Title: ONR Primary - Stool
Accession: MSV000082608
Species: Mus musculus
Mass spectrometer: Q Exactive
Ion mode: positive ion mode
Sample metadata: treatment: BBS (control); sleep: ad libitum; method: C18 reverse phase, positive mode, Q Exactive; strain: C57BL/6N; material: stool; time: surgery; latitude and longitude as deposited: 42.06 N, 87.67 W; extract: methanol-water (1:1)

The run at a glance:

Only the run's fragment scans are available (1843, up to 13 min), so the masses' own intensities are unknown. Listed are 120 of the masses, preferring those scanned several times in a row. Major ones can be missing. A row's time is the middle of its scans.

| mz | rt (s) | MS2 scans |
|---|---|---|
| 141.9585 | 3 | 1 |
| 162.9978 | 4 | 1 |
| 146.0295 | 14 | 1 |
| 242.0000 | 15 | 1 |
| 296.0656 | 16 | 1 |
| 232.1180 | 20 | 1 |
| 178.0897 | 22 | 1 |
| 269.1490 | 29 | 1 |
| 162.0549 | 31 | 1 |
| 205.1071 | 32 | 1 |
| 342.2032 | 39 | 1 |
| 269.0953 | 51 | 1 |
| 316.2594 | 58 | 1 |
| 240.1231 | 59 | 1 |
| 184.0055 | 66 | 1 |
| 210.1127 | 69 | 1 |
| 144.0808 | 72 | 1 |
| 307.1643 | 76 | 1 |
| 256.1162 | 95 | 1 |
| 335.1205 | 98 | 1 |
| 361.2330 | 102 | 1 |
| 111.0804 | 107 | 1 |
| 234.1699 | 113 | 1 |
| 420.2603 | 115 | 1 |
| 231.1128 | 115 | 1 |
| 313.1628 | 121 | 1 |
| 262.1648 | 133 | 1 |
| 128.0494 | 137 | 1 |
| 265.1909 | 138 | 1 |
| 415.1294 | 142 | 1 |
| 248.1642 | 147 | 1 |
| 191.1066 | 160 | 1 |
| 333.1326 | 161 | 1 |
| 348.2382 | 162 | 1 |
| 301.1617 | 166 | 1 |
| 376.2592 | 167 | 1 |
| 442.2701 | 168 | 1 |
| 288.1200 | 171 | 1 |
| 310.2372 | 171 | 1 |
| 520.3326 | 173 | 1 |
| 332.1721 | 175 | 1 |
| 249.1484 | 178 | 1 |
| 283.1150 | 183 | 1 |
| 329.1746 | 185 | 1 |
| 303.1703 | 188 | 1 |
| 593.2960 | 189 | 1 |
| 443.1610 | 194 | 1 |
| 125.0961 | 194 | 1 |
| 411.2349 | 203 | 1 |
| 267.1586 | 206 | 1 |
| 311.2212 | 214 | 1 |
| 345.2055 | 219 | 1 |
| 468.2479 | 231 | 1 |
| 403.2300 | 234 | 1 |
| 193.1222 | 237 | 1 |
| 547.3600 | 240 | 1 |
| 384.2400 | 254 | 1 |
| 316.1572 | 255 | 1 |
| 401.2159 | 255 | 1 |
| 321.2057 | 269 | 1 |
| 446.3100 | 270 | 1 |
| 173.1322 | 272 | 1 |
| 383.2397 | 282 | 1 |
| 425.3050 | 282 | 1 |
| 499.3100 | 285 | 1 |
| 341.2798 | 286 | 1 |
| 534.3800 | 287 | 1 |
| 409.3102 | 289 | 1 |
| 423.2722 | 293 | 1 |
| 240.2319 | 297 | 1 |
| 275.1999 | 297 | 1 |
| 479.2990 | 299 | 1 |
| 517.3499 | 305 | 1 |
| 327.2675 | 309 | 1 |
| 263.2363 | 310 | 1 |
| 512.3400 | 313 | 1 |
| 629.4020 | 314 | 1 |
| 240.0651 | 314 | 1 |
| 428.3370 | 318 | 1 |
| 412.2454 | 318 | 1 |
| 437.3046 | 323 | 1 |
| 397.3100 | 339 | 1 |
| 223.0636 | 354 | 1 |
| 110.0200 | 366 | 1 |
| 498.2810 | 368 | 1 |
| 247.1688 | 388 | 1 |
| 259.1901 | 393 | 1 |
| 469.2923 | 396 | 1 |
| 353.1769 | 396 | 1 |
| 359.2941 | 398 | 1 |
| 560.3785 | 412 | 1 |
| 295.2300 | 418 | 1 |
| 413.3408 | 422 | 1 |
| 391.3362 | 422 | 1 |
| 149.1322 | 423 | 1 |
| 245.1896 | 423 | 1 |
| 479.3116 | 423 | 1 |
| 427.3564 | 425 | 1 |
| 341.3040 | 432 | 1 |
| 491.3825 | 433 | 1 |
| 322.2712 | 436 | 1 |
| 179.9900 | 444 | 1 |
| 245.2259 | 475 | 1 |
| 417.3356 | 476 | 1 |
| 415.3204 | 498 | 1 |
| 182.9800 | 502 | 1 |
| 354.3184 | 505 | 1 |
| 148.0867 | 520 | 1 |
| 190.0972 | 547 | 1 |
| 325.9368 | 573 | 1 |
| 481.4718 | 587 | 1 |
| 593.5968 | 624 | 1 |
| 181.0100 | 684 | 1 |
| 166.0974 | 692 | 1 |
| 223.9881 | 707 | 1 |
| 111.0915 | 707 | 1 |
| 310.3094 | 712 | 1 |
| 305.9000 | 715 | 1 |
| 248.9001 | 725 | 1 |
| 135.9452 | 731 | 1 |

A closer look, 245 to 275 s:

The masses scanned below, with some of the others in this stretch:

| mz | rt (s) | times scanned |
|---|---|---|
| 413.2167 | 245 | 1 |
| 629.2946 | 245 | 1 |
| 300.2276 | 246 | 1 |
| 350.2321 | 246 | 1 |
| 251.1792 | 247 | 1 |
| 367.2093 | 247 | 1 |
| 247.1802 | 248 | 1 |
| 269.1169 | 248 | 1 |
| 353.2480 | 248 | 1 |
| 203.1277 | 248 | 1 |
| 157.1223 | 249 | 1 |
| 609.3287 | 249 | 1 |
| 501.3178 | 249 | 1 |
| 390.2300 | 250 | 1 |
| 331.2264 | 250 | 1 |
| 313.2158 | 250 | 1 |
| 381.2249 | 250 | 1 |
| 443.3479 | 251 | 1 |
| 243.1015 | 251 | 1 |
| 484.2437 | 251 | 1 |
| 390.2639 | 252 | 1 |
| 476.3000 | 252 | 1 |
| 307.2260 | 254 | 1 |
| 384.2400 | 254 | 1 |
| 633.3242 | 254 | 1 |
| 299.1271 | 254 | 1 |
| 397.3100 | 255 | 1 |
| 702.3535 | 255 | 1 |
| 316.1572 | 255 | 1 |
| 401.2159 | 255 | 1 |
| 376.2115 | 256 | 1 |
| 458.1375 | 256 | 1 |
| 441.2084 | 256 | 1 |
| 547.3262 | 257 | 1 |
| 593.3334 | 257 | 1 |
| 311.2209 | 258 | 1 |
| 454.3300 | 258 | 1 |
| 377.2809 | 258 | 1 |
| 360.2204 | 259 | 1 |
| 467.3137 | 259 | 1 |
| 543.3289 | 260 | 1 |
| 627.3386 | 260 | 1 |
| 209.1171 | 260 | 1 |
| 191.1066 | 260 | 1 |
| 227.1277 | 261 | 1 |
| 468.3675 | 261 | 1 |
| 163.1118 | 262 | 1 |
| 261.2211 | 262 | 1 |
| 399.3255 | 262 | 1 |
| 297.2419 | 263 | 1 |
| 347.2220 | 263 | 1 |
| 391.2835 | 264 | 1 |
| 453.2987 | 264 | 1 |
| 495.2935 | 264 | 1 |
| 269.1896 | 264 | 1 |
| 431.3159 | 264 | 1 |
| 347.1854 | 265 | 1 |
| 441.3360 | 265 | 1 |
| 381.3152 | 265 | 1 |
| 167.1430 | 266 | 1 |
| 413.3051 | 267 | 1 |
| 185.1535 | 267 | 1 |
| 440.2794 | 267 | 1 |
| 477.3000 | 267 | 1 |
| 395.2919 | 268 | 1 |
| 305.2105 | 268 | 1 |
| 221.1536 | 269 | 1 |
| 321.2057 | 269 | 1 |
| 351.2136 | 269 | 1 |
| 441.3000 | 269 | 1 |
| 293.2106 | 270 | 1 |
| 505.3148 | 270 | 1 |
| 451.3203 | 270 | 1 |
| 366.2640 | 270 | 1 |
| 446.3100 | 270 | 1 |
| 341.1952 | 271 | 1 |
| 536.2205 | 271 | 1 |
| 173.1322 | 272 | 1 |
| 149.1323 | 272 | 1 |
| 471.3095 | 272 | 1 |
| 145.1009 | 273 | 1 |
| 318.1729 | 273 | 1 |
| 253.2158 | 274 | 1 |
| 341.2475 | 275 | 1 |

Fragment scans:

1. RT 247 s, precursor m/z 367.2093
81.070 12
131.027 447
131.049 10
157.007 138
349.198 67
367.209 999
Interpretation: Ion formula probably C18H32NaO6+. This scan alone may not settle the call.

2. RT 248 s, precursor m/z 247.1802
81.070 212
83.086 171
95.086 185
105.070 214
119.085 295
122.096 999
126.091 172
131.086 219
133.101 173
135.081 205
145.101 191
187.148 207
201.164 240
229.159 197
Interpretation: Ranked ion formulas (unconfirmed): C15H23N2O+ 0.66. Assuming C15H23N2O+: fragment formulas: 187.148 C14H19+, 145.101 C11H13+, 135.081 C9H11O+, 133.101 C10H13+, 131.086 C10H11+, 126.091 C7H12NO+, 122.096 C8H12N+, 119.085 C9H11+, 105.070 C8H9+, 95.086 C7H11+, 83.086 C6H11+, 81.070 C6H9+. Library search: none.

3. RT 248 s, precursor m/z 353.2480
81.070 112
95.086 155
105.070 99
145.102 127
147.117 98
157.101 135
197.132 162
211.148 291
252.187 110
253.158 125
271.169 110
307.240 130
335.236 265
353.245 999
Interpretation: By mass alone: 157.101 C12H13+, 147.117 C11H15+, 145.102 C11H13+, 105.070 C8H9+, 95.086 C7H11+, 81.070 C6H9+. No formula scored well. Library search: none.

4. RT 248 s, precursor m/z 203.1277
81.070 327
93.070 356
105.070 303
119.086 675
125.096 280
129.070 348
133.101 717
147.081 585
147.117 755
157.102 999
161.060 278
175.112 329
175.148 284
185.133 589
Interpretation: Likely formula C10H18O4 ([M+H]+, ion C10H19O4+).

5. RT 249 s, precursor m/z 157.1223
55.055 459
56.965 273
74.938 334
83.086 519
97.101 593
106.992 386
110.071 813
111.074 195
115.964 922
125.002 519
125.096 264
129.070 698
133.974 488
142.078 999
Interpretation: Ion formula probably C9H17O2+.

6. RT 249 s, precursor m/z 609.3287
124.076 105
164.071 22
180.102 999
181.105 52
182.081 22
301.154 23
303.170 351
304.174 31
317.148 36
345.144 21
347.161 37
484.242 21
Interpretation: Likely formula C33H44N4O7 ([M+H]+, ion C33H45N4O7+). Confidence 0.87. Likely class: Tetrapyrroles and derivatives.
Peak formulas, by exact mass: 303.170 C17H23N2O3+; 180.102 C10H14NO2+; 124.076 C7H10NO+

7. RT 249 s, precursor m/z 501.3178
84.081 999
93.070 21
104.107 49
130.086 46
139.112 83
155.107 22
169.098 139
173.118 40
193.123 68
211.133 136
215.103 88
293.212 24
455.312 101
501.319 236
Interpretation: Losses from the precursor: CH2O2 to 455.312. By mass alone: 139.112 C9H15O+, 84.081 C5H10N+. Possible markers: 84.081 (lysine or pipecolate immonium). Ranked ion formulas (unconfirmed): C25H45N2O8+ 0.41. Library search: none.

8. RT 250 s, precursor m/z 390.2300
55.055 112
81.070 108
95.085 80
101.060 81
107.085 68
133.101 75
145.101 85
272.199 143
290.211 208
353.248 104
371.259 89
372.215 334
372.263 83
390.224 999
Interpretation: By mass alone: 145.101 C11H13+, 133.101 C10H13+, 107.085 C8H11+, 101.060 C5H9O2+, 95.085 C7H11+, 81.070 C6H9+, 55.055 C4H7+. No formula scored well. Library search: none.

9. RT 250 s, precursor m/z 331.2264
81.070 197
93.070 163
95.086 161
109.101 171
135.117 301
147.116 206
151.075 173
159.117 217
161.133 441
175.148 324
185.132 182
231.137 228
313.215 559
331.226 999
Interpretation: Composition C21H31O3+; not identified further. Confidence 0.99.
Peak formulas, by exact mass: 331.226 C21H31O3+ precursor; 313.215 C21H29O2+ (H2O lost); 231.137 C15H19O2+ (C6H12O lost); 185.132 C14H17+ (C7H14O3 lost); 175.148 C13H19+ (C8H12O3 lost); 161.133 C12H17+ (C9H14O3 lost); 159.117 C12H15+ (C9H16O3 lost); 151.075 C9H11O2+ (C12H20O lost); 147.116 C11H15+ (C10H16O3 lost); 135.117 C10H15+ (C11H16O3 lost); 109.101 C8H13+; 95.086 C7H11+; 93.070 C7H9+; 81.070 C6H9+

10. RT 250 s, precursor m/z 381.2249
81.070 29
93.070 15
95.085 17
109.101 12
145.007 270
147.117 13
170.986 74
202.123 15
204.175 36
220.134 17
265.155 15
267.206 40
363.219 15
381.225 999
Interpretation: By mass alone: 95.085 C7H11+, 93.070 C7H9+, 81.070 C6H9+. No formula scored well. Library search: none.

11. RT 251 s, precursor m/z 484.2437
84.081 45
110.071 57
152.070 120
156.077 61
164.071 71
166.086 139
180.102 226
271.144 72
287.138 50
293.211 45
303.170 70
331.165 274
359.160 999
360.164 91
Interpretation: Likely formula C26H33N3O6 ([M+H]+, ion C26H34N3O6+). Confidence 0.92. Likely class: Tetrapyrroles and derivatives.
Peak formulas, by exact mass: 359.160 C19H23N2O5+ (C7H11NO lost); 331.165 C18H23N2O4+ (C8H11NO2 lost); 303.170 C17H23N2O3+ (C9H11NO3 lost); 293.211 C18H29O3+ (C8H5N3O3 lost); 287.138 C16H19N2O3+ (C10H15NO3 lost); 271.144 C16H19N2O2+; 180.102 C10H14NO2+; 166.086 C9H12NO2+; 164.071 C9H10NO2+; 156.077 C6H10N3O2+; 152.070 C8H10NO2+; 110.071 C5H8N3+; 84.081 C5H10N+

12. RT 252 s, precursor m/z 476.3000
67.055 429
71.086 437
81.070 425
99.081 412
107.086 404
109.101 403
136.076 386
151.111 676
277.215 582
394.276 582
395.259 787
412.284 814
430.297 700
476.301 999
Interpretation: Composition C27H42NO6+; not identified further. Confidence 0.97.
Peak formulas, by exact mass: 476.301 C27H42NO6+ precursor; 430.297 C26H40NO4+ (CH2O2 lost); 412.284 C26H38NO3+ (CH2O2 + H2O lost); 395.259 C26H35O3+; 394.276 C26H36NO2+; 151.111 C10H15O+; 136.076 C8H10NO+; 109.101 C8H13+; 107.086 C8H11+; 99.081 C6H11O+; 81.070 C6H9+; 71.086 C5H11+; 67.055 C5H7+

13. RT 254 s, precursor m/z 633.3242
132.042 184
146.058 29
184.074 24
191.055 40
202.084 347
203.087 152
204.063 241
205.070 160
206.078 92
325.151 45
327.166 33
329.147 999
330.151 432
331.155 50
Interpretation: Likely formula C33H46N4O7 ([M+Na]+, ion C33H46N4NaO7+). Another ion of the same compound would help confirm this. Confidence 0.72.
Peak formulas, by exact mass: 329.147 C16H22N2NaO4+; 206.078 C9H13NNaO3+; 204.063 C9H11NNaO3+; 202.084 C10H13NNaO2+; 132.042 C6H7NNaO+

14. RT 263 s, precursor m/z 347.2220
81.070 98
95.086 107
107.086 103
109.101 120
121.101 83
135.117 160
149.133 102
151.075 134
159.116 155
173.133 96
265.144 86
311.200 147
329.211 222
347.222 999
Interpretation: Composition C21H31O4+; not identified further. Confidence 1.00.
Peak formulas, by exact mass: 347.222 C21H31O4+ precursor; 329.211 C21H29O3+ (H2O lost); 311.200 C21H27O2+ (2 H2O lost); 265.144 C15H21O4+ (C6H10 lost); 173.133 C13H17+ (C8H14O4 lost); 159.116 C12H15+ (C9H16O4 lost); 151.075 C9H11O2+ (C12H20O2 lost); 149.133 C11H17+ (C10H14O4 lost); 135.117 C10H15+; 121.101 C9H13+; 109.101 C8H13+; 107.086 C8H11+; 95.086 C7H11+; 81.070 C6H9+
Ranked candidates for C21H30O4 [M+H]+: CC12CCC(O)CC1=CCC1C2CCC2(C)C1CC1OC12C(=O)CO, p=0.21; CC1OC(=O)C23CCC4C(CC=C5CC(O)CCC54C)C2(O)CCC13, p=0.06; none of these, p=0.73

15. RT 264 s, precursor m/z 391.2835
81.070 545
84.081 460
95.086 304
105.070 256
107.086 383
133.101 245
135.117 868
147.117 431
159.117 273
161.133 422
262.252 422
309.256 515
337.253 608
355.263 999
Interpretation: Losses from the precursor: 2 H2O to 355.263, 3 H2O to 337.253. By mass alone: 161.133 C12H17+, 159.117 C12H15+, 147.117 C11H15+, 135.117 C10H15+, 133.101 C10H13+, 107.086 C8H11+, 105.070 C8H9+, 95.086 C7H11+, 84.081 C5H10N+, 81.070 C6H9+. Possible markers: 84.081 (lysine or pipecolate immonium). No formula scored well. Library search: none.

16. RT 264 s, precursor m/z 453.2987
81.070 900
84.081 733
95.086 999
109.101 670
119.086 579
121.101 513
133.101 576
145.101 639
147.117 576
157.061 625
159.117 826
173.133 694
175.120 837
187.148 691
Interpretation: By mass alone: 173.133 C13H17+, 159.117 C12H15+, 147.117 C11H15+, 145.101 C11H13+, 133.101 C10H13+, 121.101 C9H13+, 119.086 C9H11+, 109.101 C8H13+, 95.086 C7H11+, 84.081 C5H10N+, 81.070 C6H9+. Possible markers: 84.081 (lysine or pipecolate immonium). No formula scored well. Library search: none.

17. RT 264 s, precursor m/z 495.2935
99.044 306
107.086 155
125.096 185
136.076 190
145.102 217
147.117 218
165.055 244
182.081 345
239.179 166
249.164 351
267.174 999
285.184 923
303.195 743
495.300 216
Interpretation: Likely formula C27H42O8 ([M+H]+, ion C27H43O8+). Confidence 0.82. Likely class: Steroids and steroid derivatives. This scan alone may not settle the call.
Peak formulas, by exact mass: 495.300 C27H43O8+ precursor; 303.195 C19H27O3+ (C8H16O5 lost); 285.184 C19H25O2+; 267.174 C19H23O+; 249.164 C19H21+; 239.179 C18H23+; 165.055 C9H9O3+; 147.117 C11H15+; 145.102 C11H13+; 125.096 C8H13O+; 107.086 C8H11+; 99.044 C5H7O2+

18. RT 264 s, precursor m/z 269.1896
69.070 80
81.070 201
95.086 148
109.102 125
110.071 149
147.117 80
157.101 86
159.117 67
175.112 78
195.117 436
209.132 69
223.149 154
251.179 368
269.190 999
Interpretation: Losses from the precursor: H2O to 251.179. By mass alone: 159.117 C12H15+, 157.101 C12H13+, 147.117 C11H15+, 109.102 C8H13+, 95.086 C7H11+, 81.070 C6H9+, 69.070 C5H9+. No formula scored well. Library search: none.

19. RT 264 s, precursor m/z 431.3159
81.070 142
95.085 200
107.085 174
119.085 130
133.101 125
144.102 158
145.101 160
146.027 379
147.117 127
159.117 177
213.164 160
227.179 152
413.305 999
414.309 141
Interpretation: Likely CC(CCCC(CO)C(=O)O)C1CCC2C3C(O)CC4CC(O)CCC4(C)C3CC(O)C12C or a close isomer (C27H46O6, [M+H-2H2O]+). Confidence 0.89. Likely class: Steroids and steroid derivatives.
Peak formulas, by exact mass: 413.305 C27H41O3+ (H2O lost); 227.179 C17H23+; 213.164 C16H21+; 159.117 C12H15+; 147.117 C11H15+; 145.101 C11H13+; 133.101 C10H13+; 119.085 C9H11+; 107.085 C8H11+; 95.085 C7H11+; 81.070 C6H9+
Ranked candidates for C27H46O6 [M+H-2H2O]+: CC(CCCC(CO)C(=O)O)C1CCC2C3C(O)CC4CC(O)CCC4(C)C3CC(O)C12C, p=0.31; CC(CCC(O)C(C)C(=O)O)C1CCC2C3C(O)CC4CC(O)CCC4(C)C3CC(O)C12C, p=0.07; CC(CC(O)CC(C)C1CCC2C3C(O)CC4CC(O)CCC4(C)C3CC(O)C12C)C(=O)O, p=0.04; none of these, p=0.58

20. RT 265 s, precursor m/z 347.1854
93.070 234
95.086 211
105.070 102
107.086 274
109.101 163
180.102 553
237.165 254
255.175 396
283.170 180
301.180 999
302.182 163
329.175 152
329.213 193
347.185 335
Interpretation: Likely formula C20H26O5 ([M+H]+, ion C20H27O5+). Confidence 0.85.
Peak formulas, by exact mass: 347.185 C20H27O5+ precursor; 329.175 C20H25O4+ (H2O lost); 301.180 C19H25O3+ (CH2O2 lost); 283.170 C19H23O2+ (CH2O2 + H2O lost); 255.175 C18H23O+ (C2H4O4 lost); 237.165 C18H21+ (C2H6O5 lost); 109.101 C8H13+; 107.086 C8H11+; 105.070 C8H9+; 95.086 C7H11+; 93.070 C7H9+
Ranked candidates for C20H26O5 [M+H]+: CC1(C(=O)O)CCCC2(C)C1CCC1(C)C3=C(CCC12)C(=O)OC3=O, p=0.06; CC1c2ccoc2CC2C1CCC1C(C)(C(=O)O)CCCC21C(=O)O, p=0.04; Fujenoic acid, C=C1CC2(C(=O)O)CC1CCC2C1(C)CCCC2(C)C(=O)OC(=O)C21, p=0.04; none of these, p=0.86

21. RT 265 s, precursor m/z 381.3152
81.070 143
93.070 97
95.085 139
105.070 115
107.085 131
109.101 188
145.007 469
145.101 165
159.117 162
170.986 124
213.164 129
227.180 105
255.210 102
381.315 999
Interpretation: Composition C27H41O+; not identified further. Confidence 0.91.
Peak formulas, by exact mass: 381.315 C27H41O+ precursor; 255.210 C19H27+ (C8H14O lost); 227.180 C17H23+ (C10H18O lost); 213.164 C16H21+ (C11H20O lost); 159.117 C12H15+; 145.101 C11H13+; 109.101 C8H13+; 107.085 C8H11+; 105.070 C8H9+; 95.085 C7H11+; 93.070 C7H9+; 81.070 C6H9+

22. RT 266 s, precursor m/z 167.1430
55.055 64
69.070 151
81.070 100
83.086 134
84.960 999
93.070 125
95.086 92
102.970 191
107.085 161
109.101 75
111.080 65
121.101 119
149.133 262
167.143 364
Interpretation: Composition C11H19O+; not identified further.

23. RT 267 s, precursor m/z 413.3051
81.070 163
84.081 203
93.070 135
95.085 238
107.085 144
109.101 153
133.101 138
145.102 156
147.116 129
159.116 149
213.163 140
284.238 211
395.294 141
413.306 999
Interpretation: Losses from the precursor: H2O to 395.294. By mass alone: 159.116 C12H15+, 147.116 C11H15+, 145.102 C11H13+, 133.101 C10H13+, 109.101 C8H13+, 107.085 C8H11+, 95.085 C7H11+, 93.070 C7H9+, 84.081 C5H10N+, 81.070 C6H9+. Possible markers: 84.081 (lysine or pipecolate immonium). No formula scored well. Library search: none.

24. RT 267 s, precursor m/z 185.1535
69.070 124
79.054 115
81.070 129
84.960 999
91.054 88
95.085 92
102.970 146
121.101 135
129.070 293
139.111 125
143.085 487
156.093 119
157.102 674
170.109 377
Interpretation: Likely formula C11H20O2 ([M+H]+, ion C11H21O2+). Much of the strong signal is not assigned to this ion.

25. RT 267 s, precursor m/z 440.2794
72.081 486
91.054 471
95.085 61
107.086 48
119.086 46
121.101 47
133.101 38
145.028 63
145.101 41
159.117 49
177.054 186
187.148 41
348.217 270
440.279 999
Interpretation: Composition C27H38NO4+; not identified further. Confidence 0.92.
Peak formulas, by exact mass: 440.279 C27H38NO4+ precursor; 348.217 C20H30NO4+ (C7H8 lost); 187.148 C14H19+; 177.054 C10H9O3+; 159.117 C12H15+; 145.101 C11H13+; 145.028 C9H5O2+; 133.101 C10H13+; 121.101 C9H13+; 119.086 C9H11+; 107.086 C8H11+; 95.085 C7H11+; 91.054 C7H7+; 72.081 C4H10N+

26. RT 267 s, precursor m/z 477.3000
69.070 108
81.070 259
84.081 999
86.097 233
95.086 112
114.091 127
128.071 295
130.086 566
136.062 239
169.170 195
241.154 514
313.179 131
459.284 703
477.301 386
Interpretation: By mass alone: 169.170 C10H21N2+, 136.062 C5H6N5+, 130.086 C6H12NO2+, 128.071 C6H10NO2+, 95.086 C7H11+, 86.097 C5H12N+, 84.081 C5H10N+, 81.070 C6H9+, 69.070 C5H9+. Possible markers: 136.062 (protonated adenine), 86.097 (leucine or isoleucine immonium), 84.081 (lysine or pipecolate immonium). No formula scored well. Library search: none.

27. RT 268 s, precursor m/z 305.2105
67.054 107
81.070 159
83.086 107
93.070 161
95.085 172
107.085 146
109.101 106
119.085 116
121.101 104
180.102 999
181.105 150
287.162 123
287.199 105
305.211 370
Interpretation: Ion formula probably C19H29O3+. Confidence 0.78.
Peak formulas, by exact mass: 305.211 C19H29O3+ precursor; 287.199 C19H27O2+ (H2O lost); 121.101 C9H13+ (C10H16O3 lost); 119.085 C9H11+ (C10H18O3 lost); 109.101 C8H13+ (C11H16O3 lost); 107.085 C8H11+ (C11H18O3 lost); 95.085 C7H11+; 93.070 C7H9+; 83.086 C6H11+; 81.070 C6H9+; 67.054 C5H7+

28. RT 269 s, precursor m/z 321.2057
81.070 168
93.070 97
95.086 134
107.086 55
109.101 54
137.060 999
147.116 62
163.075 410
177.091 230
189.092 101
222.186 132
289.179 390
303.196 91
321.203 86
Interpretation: Composition C19H29O4+; not identified further. Confidence 0.99.
Peak formulas, by exact mass: 321.203 C19H29O4+ precursor; 303.196 C19H27O3+ (H2O lost); 289.179 C18H25O3+ (CH4O lost); 177.091 C11H13O2+ (C8H16O2 lost); 163.075 C10H11O2+ (C9H18O2 lost); 147.116 C11H15+ (C8H14O4 lost); 137.060 C8H9O2+ (C11H20O2 lost); 109.101 C8H13+; 107.086 C8H11+; 95.086 C7H11+; 93.070 C7H9+; 81.070 C6H9+

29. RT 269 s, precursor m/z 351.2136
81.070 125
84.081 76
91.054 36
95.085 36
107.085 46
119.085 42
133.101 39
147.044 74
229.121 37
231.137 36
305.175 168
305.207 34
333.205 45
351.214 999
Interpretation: By mass alone: 133.101 C10H13+, 119.085 C9H11+, 107.085 C8H11+, 95.085 C7H11+, 91.054 C7H7+, 84.081 C5H10N+, 81.070 C6H9+. Possible markers: 91.054 (benzyl or tropylium), 84.081 (lysine or pipecolate immonium). No formula scored well. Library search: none.

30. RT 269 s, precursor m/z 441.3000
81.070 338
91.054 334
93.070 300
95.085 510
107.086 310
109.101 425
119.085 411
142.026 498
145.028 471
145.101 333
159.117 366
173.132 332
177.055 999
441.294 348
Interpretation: Composition C28H41O4+; not identified further. Confidence 0.99.
Peak formulas, by exact mass: 177.055 C10H9O3+; 173.132 C13H17+; 159.117 C12H15+; 145.101 C11H13+; 145.028 C9H5O2+; 142.026 C6H6O4+•; 119.085 C9H11+; 109.101 C8H13+; 107.086 C8H11+; 95.085 C7H11+; 93.070 C7H9+; 91.054 C7H7+; 81.070 C6H9+

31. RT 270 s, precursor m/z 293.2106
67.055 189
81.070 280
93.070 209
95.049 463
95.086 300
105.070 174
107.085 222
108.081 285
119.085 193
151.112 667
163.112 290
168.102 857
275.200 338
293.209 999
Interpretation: Losses from the precursor: H2O to 275.200. By mass alone: 163.112 C11H15O+, 151.112 C10H15O+, 119.085 C9H11+, 107.085 C8H11+, 105.070 C8H9+, 95.086 C7H11+, 95.049 C6H7O+, 93.070 C7H9+, 81.070 C6H9+, 67.055 C5H7+. No formula scored well. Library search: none.

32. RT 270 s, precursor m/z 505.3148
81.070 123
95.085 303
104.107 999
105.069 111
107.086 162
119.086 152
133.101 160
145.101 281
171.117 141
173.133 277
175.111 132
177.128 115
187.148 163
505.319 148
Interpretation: Composition C29H45O7+; not identified further. Another ion of the same compound would help confirm this. Confidence 0.90.
Peak formulas, by exact mass: 505.319 C29H45O7+ precursor; 187.148 C14H19+; 177.128 C12H17O+; 175.111 C12H15O+; 173.133 C13H17+; 171.117 C13H15+; 145.101 C11H13+; 133.101 C10H13+; 119.086 C9H11+; 107.086 C8H11+; 105.069 C8H9+; 95.085 C7H11+; 81.070 C6H9+

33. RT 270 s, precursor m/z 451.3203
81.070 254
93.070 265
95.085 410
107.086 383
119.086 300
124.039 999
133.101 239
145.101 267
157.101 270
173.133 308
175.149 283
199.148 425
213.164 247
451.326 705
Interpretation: By mass alone: 173.133 C13H17+, 157.101 C12H13+, 145.101 C11H13+, 133.101 C10H13+, 124.039 C6H6NO2+, 119.086 C9H11+, 107.086 C8H11+, 95.085 C7H11+, 93.070 C7H9+, 81.070 C6H9+. No formula scored well. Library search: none.

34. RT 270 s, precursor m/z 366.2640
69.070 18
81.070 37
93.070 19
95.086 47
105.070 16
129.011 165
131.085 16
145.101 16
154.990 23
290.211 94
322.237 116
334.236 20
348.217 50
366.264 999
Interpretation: By mass alone: 145.101 C11H13+, 131.085 C10H11+, 105.070 C8H9+, 95.086 C7H11+, 93.070 C7H9+, 81.070 C6H9+, 69.070 C5H9+. No formula scored well. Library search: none.

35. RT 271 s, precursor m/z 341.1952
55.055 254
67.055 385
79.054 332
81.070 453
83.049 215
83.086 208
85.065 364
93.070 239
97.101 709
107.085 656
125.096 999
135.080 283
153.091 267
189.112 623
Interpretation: Composition C18H29O6+; not identified further. Confidence 0.94.
Peak formulas, by exact mass: 189.112 C9H17O4+ (C9H12O2 lost); 153.091 C9H13O2+ (C9H16O4 lost); 135.080 C9H11O+; 125.096 C8H13O+; 107.085 C8H11+; 97.101 C7H13+; 93.070 C7H9+; 85.065 C5H9O+; 83.086 C6H11+; 83.049 C5H7O+; 81.070 C6H9+; 79.054 C6H7+; 67.055 C5H7+; 55.055 C4H7+
Ranked candidates: 9-[(8-carboxyoctanoyl)oxy]-9-oxononanoic acid, O=C(O)CCCCCCCC(=O)OC(=O)CCCCCCCC(=O)O as [M+H-H2O]+, p=0.09; O=C1CCCCCCCC(=O)OC(=O)CCCCCCCC(=O)O1 as [M+H]+ (in silico), p=0.07; none of these, p=0.84

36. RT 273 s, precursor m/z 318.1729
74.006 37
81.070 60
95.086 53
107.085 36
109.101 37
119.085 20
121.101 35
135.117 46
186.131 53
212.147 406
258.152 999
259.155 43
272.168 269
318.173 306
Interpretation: Likely formula C15H27NO4S ([M+H]+, ion C15H28NO4S+). Confidence 0.80. Likely class: Carboxylic acids and derivatives.
Peak formulas, by exact mass: 318.173 C15H28NO4S+ precursor; 272.168 C14H26NO2S+ (CH2O2 lost); 258.152 C13H24NO2S+ (C2H4O2 lost); 212.147 C12H22NS+ (C3H6O4 lost); 186.131 C10H20NS+ (C5H8O4 lost); 135.117 C10H15+ (C5H13NO4S lost); 95.086 C7H11+; 81.070 C6H9+

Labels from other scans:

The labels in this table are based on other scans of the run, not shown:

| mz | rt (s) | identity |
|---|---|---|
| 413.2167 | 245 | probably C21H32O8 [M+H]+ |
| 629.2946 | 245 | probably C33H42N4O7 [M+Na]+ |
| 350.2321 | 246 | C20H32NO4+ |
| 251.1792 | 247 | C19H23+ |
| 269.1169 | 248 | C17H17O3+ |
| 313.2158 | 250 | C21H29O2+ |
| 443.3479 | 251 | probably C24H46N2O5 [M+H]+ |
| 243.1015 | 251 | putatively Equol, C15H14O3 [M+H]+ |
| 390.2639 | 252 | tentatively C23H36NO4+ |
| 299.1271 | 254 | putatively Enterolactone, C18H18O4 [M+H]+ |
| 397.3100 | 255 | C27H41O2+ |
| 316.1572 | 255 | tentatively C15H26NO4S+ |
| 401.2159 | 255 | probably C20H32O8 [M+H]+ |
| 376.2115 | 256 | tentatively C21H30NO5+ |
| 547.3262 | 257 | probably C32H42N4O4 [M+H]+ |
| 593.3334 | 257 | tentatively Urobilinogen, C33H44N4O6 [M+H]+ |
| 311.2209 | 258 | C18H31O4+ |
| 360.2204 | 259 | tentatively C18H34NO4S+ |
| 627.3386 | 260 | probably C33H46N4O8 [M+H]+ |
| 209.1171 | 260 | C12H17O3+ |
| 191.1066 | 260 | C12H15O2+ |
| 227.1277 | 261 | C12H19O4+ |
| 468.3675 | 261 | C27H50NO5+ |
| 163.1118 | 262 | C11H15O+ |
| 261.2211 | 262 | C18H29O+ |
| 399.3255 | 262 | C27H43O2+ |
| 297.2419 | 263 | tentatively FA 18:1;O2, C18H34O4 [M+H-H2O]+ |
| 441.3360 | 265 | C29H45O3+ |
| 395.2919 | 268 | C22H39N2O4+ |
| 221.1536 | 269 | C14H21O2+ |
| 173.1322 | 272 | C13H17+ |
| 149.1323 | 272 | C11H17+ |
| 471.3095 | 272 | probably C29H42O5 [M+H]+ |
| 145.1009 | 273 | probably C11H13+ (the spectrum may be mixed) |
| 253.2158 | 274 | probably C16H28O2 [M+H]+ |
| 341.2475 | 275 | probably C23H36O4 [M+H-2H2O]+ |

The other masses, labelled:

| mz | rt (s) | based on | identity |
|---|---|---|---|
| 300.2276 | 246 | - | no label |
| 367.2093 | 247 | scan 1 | tentatively C18H32NaO6+ |
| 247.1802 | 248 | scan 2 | no label |
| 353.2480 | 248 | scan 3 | no label |
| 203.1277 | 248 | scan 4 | probably C10H18O4 [M+H]+ |
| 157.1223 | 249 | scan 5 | tentatively C9H17O2+ |
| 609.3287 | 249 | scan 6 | probably C33H44N4O7 [M+H]+ |
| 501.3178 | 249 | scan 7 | no label |
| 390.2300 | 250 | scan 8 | no label |
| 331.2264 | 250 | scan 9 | C21H31O3+ |
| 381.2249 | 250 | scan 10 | no label |
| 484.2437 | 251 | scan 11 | probably C26H33N3O6 [M+H]+ |
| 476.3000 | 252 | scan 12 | C27H42NO6+ |
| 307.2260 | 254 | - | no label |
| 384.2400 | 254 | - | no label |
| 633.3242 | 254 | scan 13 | probably C33H46N4O7 [M+Na]+ |
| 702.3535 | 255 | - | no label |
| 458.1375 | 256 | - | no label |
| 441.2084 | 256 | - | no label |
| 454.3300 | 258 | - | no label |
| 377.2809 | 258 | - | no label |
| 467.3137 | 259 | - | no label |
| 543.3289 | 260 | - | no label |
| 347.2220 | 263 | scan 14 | C21H31O4+ |
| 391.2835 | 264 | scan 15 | no label |
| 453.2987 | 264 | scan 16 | no label |
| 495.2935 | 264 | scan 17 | probably C27H42O8 [M+H]+ |
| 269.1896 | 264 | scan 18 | no label |
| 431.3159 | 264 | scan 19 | likely CC(CCCC(CO)C(=O)O)C1CCC2C3C(O)CC4CC(O)CCC4(C)C3CC(O)C12C or an isomer, C27H46O6 [M+H-2H2O]+ |
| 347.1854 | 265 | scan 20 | probably C20H26O5 [M+H]+ |
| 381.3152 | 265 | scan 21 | C27H41O+ |
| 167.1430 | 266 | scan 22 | probably C11H19O+ |
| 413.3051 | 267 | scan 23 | no label |
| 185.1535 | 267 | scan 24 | probably C11H20O2 [M+H]+ (the spectrum may be mixed) |
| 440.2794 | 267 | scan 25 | C27H38NO4+ |
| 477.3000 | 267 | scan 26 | no label |
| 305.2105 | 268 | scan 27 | tentatively C19H29O3+ |
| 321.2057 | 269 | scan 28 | C19H29O4+ |
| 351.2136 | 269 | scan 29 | no label |
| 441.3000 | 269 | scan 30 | C28H41O4+ |
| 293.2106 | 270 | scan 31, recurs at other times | no label (perhaps background, or a peak's tail) |
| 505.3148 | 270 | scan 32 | probably C29H45O7+ |
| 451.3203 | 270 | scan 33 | no label |
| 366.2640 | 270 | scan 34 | no label |
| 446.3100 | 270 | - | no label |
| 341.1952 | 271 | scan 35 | C18H29O6+ |
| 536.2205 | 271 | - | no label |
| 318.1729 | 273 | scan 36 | probably C15H27NO4S [M+H]+ |